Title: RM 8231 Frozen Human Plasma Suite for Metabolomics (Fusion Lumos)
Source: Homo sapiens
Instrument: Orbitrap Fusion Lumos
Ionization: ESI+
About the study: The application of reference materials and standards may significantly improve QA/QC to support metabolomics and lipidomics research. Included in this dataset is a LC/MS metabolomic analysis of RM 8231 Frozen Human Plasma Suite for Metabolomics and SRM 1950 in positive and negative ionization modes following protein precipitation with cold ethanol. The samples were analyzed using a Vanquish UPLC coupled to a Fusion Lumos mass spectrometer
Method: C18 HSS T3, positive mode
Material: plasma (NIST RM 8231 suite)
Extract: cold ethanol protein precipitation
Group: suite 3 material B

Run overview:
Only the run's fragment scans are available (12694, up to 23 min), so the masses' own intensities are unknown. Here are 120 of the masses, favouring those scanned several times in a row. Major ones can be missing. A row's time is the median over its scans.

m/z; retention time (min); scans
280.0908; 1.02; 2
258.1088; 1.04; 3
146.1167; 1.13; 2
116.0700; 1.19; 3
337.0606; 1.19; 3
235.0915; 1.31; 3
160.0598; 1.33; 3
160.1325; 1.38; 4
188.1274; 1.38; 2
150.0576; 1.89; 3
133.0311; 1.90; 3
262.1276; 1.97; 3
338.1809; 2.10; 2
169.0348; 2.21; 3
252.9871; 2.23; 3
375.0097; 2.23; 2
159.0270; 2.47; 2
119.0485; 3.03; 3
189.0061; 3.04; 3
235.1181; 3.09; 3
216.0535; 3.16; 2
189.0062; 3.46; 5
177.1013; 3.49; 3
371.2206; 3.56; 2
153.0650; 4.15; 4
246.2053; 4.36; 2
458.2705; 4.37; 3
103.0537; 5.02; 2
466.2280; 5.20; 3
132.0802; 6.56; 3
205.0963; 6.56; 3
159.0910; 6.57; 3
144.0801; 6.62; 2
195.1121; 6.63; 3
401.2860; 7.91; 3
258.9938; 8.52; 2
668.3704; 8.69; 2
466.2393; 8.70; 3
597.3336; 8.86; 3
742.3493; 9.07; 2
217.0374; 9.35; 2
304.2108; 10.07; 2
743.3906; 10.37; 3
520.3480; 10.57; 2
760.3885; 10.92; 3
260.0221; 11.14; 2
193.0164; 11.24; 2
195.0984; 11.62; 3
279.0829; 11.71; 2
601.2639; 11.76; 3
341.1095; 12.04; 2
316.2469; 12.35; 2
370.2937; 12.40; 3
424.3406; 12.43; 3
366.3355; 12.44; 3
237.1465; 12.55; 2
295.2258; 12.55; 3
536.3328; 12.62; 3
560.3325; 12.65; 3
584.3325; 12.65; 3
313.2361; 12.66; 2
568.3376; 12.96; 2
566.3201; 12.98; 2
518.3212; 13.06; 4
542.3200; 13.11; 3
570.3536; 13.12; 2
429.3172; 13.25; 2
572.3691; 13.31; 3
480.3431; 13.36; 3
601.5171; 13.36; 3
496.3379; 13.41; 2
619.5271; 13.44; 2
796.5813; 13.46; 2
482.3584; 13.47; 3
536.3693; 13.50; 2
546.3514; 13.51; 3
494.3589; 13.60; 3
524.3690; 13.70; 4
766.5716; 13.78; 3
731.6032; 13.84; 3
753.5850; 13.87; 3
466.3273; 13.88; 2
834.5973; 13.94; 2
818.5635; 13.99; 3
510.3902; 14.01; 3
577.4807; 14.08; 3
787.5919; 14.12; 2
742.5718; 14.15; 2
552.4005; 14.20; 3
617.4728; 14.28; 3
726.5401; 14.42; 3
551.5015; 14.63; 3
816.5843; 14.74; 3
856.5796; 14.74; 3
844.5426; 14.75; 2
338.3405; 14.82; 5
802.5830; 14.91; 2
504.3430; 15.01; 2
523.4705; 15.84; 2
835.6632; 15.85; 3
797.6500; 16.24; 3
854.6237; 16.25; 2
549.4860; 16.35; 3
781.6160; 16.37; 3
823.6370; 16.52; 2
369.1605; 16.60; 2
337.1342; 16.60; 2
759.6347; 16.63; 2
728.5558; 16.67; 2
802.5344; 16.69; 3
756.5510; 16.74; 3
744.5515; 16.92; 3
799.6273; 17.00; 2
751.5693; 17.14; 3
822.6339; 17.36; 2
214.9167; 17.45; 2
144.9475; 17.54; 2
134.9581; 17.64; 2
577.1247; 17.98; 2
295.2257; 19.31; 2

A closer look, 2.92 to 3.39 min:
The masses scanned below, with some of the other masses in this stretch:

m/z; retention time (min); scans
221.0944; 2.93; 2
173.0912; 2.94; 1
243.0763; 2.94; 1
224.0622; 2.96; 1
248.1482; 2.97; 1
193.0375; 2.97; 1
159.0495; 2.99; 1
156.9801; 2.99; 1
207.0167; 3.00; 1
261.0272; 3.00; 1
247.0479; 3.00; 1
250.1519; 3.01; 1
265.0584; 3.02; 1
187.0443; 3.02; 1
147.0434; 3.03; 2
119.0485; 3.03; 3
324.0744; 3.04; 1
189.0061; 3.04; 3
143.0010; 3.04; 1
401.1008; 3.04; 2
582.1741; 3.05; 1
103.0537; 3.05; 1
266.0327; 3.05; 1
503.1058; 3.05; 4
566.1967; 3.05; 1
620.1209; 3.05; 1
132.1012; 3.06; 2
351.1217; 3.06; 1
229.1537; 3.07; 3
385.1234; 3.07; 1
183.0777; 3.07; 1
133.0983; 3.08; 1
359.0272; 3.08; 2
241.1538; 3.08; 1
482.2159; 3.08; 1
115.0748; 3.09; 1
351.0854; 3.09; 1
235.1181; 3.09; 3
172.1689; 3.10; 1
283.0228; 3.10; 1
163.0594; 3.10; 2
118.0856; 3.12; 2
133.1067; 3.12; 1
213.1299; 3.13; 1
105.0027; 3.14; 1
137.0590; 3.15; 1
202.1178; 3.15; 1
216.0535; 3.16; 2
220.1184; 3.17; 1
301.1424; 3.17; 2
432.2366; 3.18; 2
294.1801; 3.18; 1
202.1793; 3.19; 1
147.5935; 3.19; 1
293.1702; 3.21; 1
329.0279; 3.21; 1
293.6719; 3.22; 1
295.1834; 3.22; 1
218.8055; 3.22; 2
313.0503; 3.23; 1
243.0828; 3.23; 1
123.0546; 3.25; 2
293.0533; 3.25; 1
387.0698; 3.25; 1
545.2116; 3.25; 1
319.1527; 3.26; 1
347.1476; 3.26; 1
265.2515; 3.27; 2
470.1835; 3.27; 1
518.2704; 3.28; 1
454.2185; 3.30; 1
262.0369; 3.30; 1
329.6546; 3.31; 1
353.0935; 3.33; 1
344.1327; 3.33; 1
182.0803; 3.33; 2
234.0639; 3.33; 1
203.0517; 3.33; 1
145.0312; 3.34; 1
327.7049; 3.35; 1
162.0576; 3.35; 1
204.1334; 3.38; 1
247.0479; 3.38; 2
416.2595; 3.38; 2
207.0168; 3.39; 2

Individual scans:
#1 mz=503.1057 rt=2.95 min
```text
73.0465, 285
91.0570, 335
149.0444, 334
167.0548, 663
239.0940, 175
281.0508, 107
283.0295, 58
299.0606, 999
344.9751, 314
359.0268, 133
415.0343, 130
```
Low-mass fragments fit 167.0548 C6H7N4O2+, 149.0444 C6H5N4O+.

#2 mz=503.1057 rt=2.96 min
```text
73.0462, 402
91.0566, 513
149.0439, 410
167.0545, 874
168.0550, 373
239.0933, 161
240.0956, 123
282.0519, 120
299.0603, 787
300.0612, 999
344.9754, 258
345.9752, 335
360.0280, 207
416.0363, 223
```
Likely siloxane background ion.

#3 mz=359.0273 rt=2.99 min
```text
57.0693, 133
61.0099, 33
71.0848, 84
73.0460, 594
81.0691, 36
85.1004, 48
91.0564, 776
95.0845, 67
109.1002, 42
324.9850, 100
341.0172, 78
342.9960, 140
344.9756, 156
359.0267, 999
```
Low-mass fragments fit 109.1002 C8H13+, 95.0845 C7H11+, 85.1004 C6H13+, 71.0848 C5H11+, 57.0693 C4H9+.

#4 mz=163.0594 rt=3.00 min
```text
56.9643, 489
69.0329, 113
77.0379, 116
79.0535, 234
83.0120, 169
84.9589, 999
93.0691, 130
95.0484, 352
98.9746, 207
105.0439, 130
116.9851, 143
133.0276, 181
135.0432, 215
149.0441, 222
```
Ion formula probably C6H11O5+. Much of the strong signal is not assigned to this ion.

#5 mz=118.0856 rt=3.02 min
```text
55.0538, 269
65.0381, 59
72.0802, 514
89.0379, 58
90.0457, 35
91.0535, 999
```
Ion formula C5H12NO2+; adduct and structure open.

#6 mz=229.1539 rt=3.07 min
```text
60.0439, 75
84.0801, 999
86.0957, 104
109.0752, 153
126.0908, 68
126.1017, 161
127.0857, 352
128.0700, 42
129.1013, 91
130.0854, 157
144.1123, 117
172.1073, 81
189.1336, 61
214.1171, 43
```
Ion formula C11H21N2O3+; adduct and structure open. A better scan would help confirm this.
Peaks: m/z 60.0439 C2H6NO+ | m/z 84.0801 C5H10N+ | m/z 86.0957 C5H12N+ | m/z 109.0752 C6H9N2+ | m/z 126.0908 C7H12NO+ | m/z 127.0857 C6H11N2O+ | m/z 128.0700 C6H10NO2+ | m/z 129.1013 C6H13N2O+ | m/z 130.0854 C6H12NO2+

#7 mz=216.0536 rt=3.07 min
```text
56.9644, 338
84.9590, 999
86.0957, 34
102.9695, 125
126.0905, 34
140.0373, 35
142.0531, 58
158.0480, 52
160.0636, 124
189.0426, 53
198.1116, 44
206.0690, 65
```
Likely calcium adduct ion: CaC7H14NO4+.

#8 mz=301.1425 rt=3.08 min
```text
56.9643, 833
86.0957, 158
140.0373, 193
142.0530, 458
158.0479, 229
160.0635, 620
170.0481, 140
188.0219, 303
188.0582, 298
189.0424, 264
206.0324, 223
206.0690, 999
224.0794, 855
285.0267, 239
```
Likely calcium adduct ion: CaC12H25N2O4+.

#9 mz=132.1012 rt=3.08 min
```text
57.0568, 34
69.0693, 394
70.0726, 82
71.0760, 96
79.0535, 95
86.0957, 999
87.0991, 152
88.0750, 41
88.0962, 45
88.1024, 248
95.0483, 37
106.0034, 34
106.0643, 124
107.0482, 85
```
[M+H]+ of C6H13NO2; a weak lead is Isoleucine, CCC(C)C(N)C(=O)O or something close to it. Class: Carboxylic acids and derivatives.
Peaks: m/z 69.0693 C5H9+ | m/z 79.0535 C6H7+ | m/z 86.0957 C5H12N+ | m/z 88.0750 C4H10NO+

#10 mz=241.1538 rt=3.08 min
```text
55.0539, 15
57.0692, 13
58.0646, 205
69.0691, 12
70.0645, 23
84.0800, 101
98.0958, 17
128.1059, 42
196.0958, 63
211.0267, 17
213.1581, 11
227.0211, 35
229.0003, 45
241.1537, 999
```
[M+NH4]+ of C12H17NO3; best candidate, uncertain: Ethamivan, CCN(CC)C(=O)c1ccc(O)c(OC)c1.
Peaks: m/z 55.0539 C4H7+ | m/z 57.0692 C4H9+ | m/z 58.0646 C3H8N+ | m/z 69.0691 C5H9+ | m/z 70.0645 C4H8N+ | m/z 84.0800 C5H10N+ | m/z 98.0958 C6H12N+ | m/z 128.1059 C7H14NO+ | m/z 196.0958 C10H14NO3+ | m/z 213.1581 C11H21N2O2+ | m/z 241.1537 C12H21N2O3+ (precursor)
Candidates for C12H17NO3 [M+NH4]+, with the chance of each: Ethamivan, CCN(CC)C(=O)c1ccc(O)c(OC)c1 58% | not listed 42%

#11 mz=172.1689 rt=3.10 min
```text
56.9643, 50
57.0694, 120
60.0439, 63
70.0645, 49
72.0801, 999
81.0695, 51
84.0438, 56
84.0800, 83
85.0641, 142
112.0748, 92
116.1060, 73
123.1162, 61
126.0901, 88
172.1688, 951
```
[M+H]+ of C10H21NO, probably 1,2,2,6,6-Pentamethylpiperidin-4-ol, CN1C(C)(C)CC(O)CC1(C)C. Class: Piperidines.
Peaks: m/z 57.0694 C4H9+ | m/z 60.0439 C2H6NO+ | m/z 70.0645 C4H8N+ | m/z 72.0801 C4H10N+ | m/z 81.0695 C6H9+ | m/z 84.0800 C5H10N+ tetrahydropyridinium (piperidine type) | m/z 85.0641 C5H9O+ | m/z 116.1060 C6H14NO+ | m/z 123.1162 C9H15+ | m/z 172.1688 C10H22NO+ (precursor)
Candidates for C10H21NO [M+H]+, with the chance of each: 1,2,2,6,6-Pentamethylpiperidin-4-ol, CN1C(C)(C)CC(O)CC1(C)C 82% | 1,2,4,6,6-pentamethylpiperidin-2-ol, CC1CC(C)(C)N(C)C(C)(O)C1 4% | 1,2,2,5,6-pentamethylpiperidin-4-ol, CC1C(O)CC(C)(C)N(C)C1C 3% | not listed 11%

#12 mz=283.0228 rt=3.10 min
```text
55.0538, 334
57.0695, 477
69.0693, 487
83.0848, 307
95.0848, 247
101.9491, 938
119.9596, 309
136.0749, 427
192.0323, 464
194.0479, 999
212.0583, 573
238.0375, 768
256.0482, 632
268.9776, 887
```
Likely metal adduct ion.

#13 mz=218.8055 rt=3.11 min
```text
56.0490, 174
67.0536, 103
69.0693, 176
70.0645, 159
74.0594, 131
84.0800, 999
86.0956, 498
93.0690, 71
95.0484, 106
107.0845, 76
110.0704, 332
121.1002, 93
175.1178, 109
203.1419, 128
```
No confident match or formula.

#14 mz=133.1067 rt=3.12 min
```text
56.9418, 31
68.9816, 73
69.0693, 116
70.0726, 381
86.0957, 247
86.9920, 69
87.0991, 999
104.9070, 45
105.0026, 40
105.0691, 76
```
No confident match or formula.

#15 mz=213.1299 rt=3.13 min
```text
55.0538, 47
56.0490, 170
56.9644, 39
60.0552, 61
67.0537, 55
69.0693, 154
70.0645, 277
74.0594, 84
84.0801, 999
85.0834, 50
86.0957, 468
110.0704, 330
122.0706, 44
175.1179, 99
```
Low-mass fragments fit 86.0957 C5H12N+, 84.0801 C5H10N+, 74.0594 C3H8NO+, 70.0645 C4H8N+, 69.0693 C5H9+, 67.0537 C5H7+, 56.0490 C3H6N+. Possible markers: 86.0957 (leucine or isoleucine immonium), 84.0801 (lysine or pipecolate immonium), 70.0645 (proline immonium).

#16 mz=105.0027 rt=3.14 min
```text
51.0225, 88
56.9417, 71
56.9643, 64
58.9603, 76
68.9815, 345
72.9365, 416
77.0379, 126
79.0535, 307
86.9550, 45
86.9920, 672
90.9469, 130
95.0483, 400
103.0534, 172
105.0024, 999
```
Neutral losses: H2O to 86.9920, 2 H2O to 68.9815, C2H6O to 58.9603.

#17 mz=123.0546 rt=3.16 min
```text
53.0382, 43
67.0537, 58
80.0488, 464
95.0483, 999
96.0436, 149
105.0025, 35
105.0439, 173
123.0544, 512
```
Ion formula C6H7N2O+; adduct and structure open.

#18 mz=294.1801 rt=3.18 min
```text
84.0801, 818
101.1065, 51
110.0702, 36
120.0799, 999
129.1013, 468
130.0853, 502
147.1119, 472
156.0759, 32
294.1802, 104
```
[M+H]+ of C15H23N3O3; a weak lead is phenylalanyllysine, NCCCCC(NC(=O)C(N)Cc1ccccc1)C(=O)O or something close to it. Class: Carboxylic acids and derivatives.
Peaks: m/z 84.0801 C5H10N+ | m/z 101.1065 C5H13N2+ | m/z 120.0799 C8H10N+ | m/z 129.1013 C6H13N2O+ | m/z 130.0853 C6H12NO2+ | m/z 147.1119 C6H15N2O2+ | m/z 294.1802 C15H24N3O3+ (precursor)
Candidates for C15H23N3O3 [M+H]+, with the chance of each: phenylalanyllysine, NCCCCC(NC(=O)C(N)Cc1ccccc1)C(=O)O 43% | not listed 57%

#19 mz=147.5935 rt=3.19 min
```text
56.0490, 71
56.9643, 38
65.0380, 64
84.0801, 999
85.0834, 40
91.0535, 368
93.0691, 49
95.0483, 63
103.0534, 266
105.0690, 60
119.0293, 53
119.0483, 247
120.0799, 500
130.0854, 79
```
No annotation.

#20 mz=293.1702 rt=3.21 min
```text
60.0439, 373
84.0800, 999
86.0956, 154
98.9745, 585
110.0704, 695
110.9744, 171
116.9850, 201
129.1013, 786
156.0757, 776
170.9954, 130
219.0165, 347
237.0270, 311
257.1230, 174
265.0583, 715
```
Low-mass fragments fit 156.0757 C6H10N3O2+, 129.1013 C6H13N2O+, 110.0704 C5H8N3+, 86.0956 C5H12N+, 84.0800 C5H10N+, 60.0439 C2H6NO+. Possible markers: 110.0704 (histidine immonium), 86.0956 (leucine or isoleucine immonium), 84.0800 (lysine or pipecolate immonium).

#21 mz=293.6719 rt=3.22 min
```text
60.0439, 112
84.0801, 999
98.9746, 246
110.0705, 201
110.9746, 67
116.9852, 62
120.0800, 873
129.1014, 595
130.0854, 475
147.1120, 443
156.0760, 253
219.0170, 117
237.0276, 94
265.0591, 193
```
Low-mass fragments fit 84.0801 C5H10N+, 60.0439 C2H6NO+. Possible markers: 84.0801 (lysine or pipecolate immonium).

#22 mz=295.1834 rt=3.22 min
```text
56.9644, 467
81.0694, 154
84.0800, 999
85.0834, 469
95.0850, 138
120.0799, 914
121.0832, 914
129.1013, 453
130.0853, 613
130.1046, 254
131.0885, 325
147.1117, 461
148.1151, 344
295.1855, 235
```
[M+H]+ of C15H23N3O3; a weak lead is phenylalanyllysine, NCCCCC(NC(=O)C(N)Cc1ccccc1)C(=O)O or something close to it. Class: Carboxylic acids and derivatives. What was isolated is the M+1 isotope of that ion.

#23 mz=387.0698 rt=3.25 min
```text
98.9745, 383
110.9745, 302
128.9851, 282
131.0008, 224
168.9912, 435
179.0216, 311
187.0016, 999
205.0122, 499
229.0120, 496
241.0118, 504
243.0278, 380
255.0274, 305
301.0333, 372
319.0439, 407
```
Likely metal adduct ion.

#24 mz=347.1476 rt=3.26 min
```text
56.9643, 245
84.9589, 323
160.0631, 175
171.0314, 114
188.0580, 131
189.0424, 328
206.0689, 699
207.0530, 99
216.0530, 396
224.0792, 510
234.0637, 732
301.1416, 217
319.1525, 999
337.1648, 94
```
Likely calcium adduct ion: CaC13H27N2O6+.

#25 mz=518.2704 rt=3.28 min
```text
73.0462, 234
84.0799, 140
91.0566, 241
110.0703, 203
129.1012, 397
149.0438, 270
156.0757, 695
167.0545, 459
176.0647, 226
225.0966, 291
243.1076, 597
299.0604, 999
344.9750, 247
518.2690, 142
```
Low-mass fragments fit 156.0757 C6H10N3O2+, 149.0438 C5H9O5+, 129.1012 C6H13N2O+, 110.0703 C5H8N3+, 84.0799 C5H10N+. Possible markers: 110.0703 (histidine immonium).

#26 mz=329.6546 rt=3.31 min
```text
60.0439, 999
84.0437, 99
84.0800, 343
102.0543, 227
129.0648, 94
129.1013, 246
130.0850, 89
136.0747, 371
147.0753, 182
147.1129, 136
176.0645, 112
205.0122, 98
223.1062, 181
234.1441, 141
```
Low-mass fragments fit 129.1013 C6H13N2O+, 129.0648 C5H9N2O2+, 102.0543 C4H8NO2+, 84.0800 C5H10N+, 84.0437 C4H6NO+, 60.0439 C2H6NO+. Possible markers: 84.0800 (lysine or pipecolate immonium).

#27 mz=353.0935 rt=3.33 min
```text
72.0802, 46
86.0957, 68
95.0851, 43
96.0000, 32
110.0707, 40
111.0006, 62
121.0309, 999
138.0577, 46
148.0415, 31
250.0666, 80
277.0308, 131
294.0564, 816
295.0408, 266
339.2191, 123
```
Candidate ion formulas, none certain: C19H17N2O3S+ 0.19. Low-mass fragments fit 86.0957 C5H12N+.

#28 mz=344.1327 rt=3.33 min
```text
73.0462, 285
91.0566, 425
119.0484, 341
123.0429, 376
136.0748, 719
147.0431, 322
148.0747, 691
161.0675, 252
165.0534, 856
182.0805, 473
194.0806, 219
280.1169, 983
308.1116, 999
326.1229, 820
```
Likely formula C15H21NO8 ([M+H]+, ion C15H22NO8+). Class: Carboxylic acids and derivatives.
Peaks: m/z 119.0484 C8H7O+ | m/z 123.0429 C7H7O2+ | m/z 136.0748 C8H10NO+ | m/z 147.0431 C9H7O2+ | m/z 148.0747 C9H10NO+ | m/z 165.0534 C9H9O3+ | m/z 182.0805 C9H12NO3+ | m/z 194.0806 C10H12NO3+ | m/z 280.1169 C14H18NO5+ | m/z 308.1116 C15H18NO6+
Candidates for C15H21NO8 [M+H]+, with the chance of each: N-(1-deoxy-fructopyranos-1-yl)-tyrosine betaine, O=C(O)C(Cc1ccc(O)cc1)NCC1(O)OCC(O)C(O)C1O 18% | N-Fructosyl tyrosine, O=C(O)C(Cc1ccc(O)cc1)NCC1(O)OC(CO)C(O)C1O 17% | O=C(O)C(Cc1ccc(O)cc1)NCC(=O)C(O)C(O)C(O)CO 3% | not listed 62%

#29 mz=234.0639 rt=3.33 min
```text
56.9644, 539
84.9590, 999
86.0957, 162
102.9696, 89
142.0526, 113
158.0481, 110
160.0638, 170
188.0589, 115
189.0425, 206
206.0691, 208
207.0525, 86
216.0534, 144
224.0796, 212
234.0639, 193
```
Likely calcium adduct ion: CaC7H16NO5+.

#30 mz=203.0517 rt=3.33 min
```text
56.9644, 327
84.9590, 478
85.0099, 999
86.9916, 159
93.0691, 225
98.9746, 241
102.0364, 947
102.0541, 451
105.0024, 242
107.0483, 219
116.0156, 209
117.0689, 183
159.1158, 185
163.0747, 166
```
Low-mass fragments fit 117.0689 C9H9+.

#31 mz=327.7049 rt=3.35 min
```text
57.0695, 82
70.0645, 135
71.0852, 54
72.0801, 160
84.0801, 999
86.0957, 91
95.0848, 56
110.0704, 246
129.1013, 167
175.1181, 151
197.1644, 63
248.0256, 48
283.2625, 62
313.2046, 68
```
Low-mass fragments fit 110.0704 C5H8N3+, 95.0848 C7H11+, 86.0957 C5H12N+, 84.0801 C5H10N+, 72.0801 C4H10N+, 71.0852 C5H11+, 70.0645 C4H8N+, 57.0695 C4H9+. Possible markers: 110.0704 (histidine immonium), 84.0801 (lysine or pipecolate immonium).

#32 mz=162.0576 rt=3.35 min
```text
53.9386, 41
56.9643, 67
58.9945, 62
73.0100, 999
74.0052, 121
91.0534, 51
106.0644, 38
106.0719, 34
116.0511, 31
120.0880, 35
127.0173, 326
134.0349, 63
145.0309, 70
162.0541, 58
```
[M+H]+ of C6H11NO2S, probably S-allyl-L-cysteine, C=CCSCC(N)C(=O)O. Class: Carboxylic acids and derivatives.
Peaks: m/z 58.9945 C2H3S+ | m/z 73.0100 C3H5S+ | m/z 74.0052 C2H4NS+ | m/z 145.0309 C6H9O2S+
Candidates for C6H11NO2S [M+H]+, with the chance of each: S-allyl-L-cysteine, C=CCSCC(N)C(=O)O 70% | not listed 30%

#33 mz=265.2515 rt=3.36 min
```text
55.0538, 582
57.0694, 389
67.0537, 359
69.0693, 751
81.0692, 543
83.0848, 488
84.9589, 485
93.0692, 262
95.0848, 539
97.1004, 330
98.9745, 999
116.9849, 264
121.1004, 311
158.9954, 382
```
Ion formula C18H33O+; adduct and structure open.
Peaks: m/z 55.0538 C4H7+ | m/z 57.0694 C4H9+ | m/z 67.0537 C5H7+ | m/z 69.0693 C5H9+ | m/z 81.0692 C6H9+ | m/z 83.0848 C6H11+ | m/z 93.0692 C7H9+ | m/z 95.0848 C7H11+ | m/z 97.1004 C7H13+ | m/z 121.1004 C9H13+

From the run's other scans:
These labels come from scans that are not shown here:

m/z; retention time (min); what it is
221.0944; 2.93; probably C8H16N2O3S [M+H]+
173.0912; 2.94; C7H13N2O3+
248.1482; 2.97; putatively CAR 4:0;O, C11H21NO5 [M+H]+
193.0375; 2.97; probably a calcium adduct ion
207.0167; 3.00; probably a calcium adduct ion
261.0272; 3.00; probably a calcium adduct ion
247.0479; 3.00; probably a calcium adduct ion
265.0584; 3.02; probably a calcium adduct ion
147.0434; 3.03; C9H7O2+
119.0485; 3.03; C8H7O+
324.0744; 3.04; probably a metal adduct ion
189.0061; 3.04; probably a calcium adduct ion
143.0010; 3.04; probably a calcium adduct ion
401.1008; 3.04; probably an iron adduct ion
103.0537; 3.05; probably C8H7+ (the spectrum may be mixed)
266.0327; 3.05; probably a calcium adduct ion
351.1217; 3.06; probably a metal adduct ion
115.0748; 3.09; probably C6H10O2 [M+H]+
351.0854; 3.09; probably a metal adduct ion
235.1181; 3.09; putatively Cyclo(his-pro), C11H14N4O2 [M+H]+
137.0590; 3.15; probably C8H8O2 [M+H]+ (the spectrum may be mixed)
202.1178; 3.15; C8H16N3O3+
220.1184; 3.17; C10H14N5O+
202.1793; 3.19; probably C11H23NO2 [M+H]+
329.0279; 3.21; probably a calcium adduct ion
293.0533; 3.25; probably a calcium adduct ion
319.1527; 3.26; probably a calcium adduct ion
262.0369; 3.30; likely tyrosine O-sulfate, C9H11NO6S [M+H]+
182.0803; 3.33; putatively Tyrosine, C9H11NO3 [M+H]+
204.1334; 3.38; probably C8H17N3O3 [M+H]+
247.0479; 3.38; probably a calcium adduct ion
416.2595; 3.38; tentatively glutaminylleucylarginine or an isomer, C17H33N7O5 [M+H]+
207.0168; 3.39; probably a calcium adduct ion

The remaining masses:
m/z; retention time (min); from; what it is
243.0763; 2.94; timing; probably [M+Na]+ of the molecule that gives 221.0944 (C8H16N2O3S)
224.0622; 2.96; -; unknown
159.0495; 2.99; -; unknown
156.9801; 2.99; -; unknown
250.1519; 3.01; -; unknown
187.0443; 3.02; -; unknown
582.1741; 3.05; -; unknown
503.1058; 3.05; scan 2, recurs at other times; probably a siloxane background ion (perhaps background, or a peak's tail)
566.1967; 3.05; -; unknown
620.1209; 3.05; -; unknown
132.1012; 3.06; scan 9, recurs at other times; tentatively Isoleucine or an isomer, C6H13NO2 [M+H]+ (perhaps background, or a peak's tail)
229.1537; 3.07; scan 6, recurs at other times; probably C11H21N2O3+ (perhaps background, or a peak's tail)
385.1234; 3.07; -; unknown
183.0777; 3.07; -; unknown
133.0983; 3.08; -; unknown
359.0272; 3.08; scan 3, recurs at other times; unknown (perhaps background, or a peak's tail)
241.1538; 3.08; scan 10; tentatively Ethamivan, C12H17NO3 [M+NH4]+
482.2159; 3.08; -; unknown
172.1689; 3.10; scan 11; likely 1,2,2,6,6-Pentamethylpiperidin-4-ol, C10H21NO [M+H]+, usually a lab contaminant
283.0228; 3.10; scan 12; probably a metal adduct ion
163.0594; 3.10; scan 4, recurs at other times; tentatively C6H11O5+ (the spectrum may be mixed) (perhaps background, or a peak's tail)
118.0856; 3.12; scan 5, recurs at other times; probably C5H12NO2+ (perhaps background, or a peak's tail)
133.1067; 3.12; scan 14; unknown
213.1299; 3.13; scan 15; unknown
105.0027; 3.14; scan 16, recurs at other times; unknown (perhaps background, or a peak's tail)
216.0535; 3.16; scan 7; probably a calcium adduct ion
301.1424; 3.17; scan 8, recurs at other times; probably a calcium adduct ion (perhaps background, or a peak's tail)
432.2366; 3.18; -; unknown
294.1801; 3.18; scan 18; tentatively phenylalanyllysine or an isomer, C15H23N3O3 [M+H]+
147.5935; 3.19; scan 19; unknown
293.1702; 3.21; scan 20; unknown
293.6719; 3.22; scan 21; unknown
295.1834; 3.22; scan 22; perhaps an isotope peak of C15H24N3O3+
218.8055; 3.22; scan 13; unknown
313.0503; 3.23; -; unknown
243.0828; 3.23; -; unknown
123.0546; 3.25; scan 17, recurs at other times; probably C6H7N2O+ (perhaps background, or a peak's tail)
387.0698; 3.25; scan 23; probably a metal adduct ion
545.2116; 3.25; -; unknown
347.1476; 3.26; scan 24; probably a calcium adduct ion
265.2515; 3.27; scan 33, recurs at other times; C18H33O+ (perhaps background, or a peak's tail)
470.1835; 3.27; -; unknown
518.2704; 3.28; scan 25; unknown
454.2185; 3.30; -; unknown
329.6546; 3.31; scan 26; unknown
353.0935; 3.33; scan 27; unknown
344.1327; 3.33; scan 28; probably C15H21NO8 [M+H]+
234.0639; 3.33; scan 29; probably a calcium adduct ion
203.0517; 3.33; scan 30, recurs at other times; unknown (perhaps background, or a peak's tail)
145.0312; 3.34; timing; probably [M+H-NH3]+ of the molecule that gives 162.0576 (likely S-allyl-L-cysteine)
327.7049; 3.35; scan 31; unknown
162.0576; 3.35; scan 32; likely S-allyl-L-cysteine, C6H11NO2S [M+H]+

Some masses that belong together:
- At 2.93 min, 2 masses probably come from one molecule, C8H16N2O3S: 221.0944 [M+H]+ and 243.0763 [M+Na]+.
- At 3.35 min, 2 masses probably come from one molecule, likely S-allyl-L-cysteine (C6H11NO2S): 162.0576 [M+H]+ and 145.0312 [M+H-NH3]+.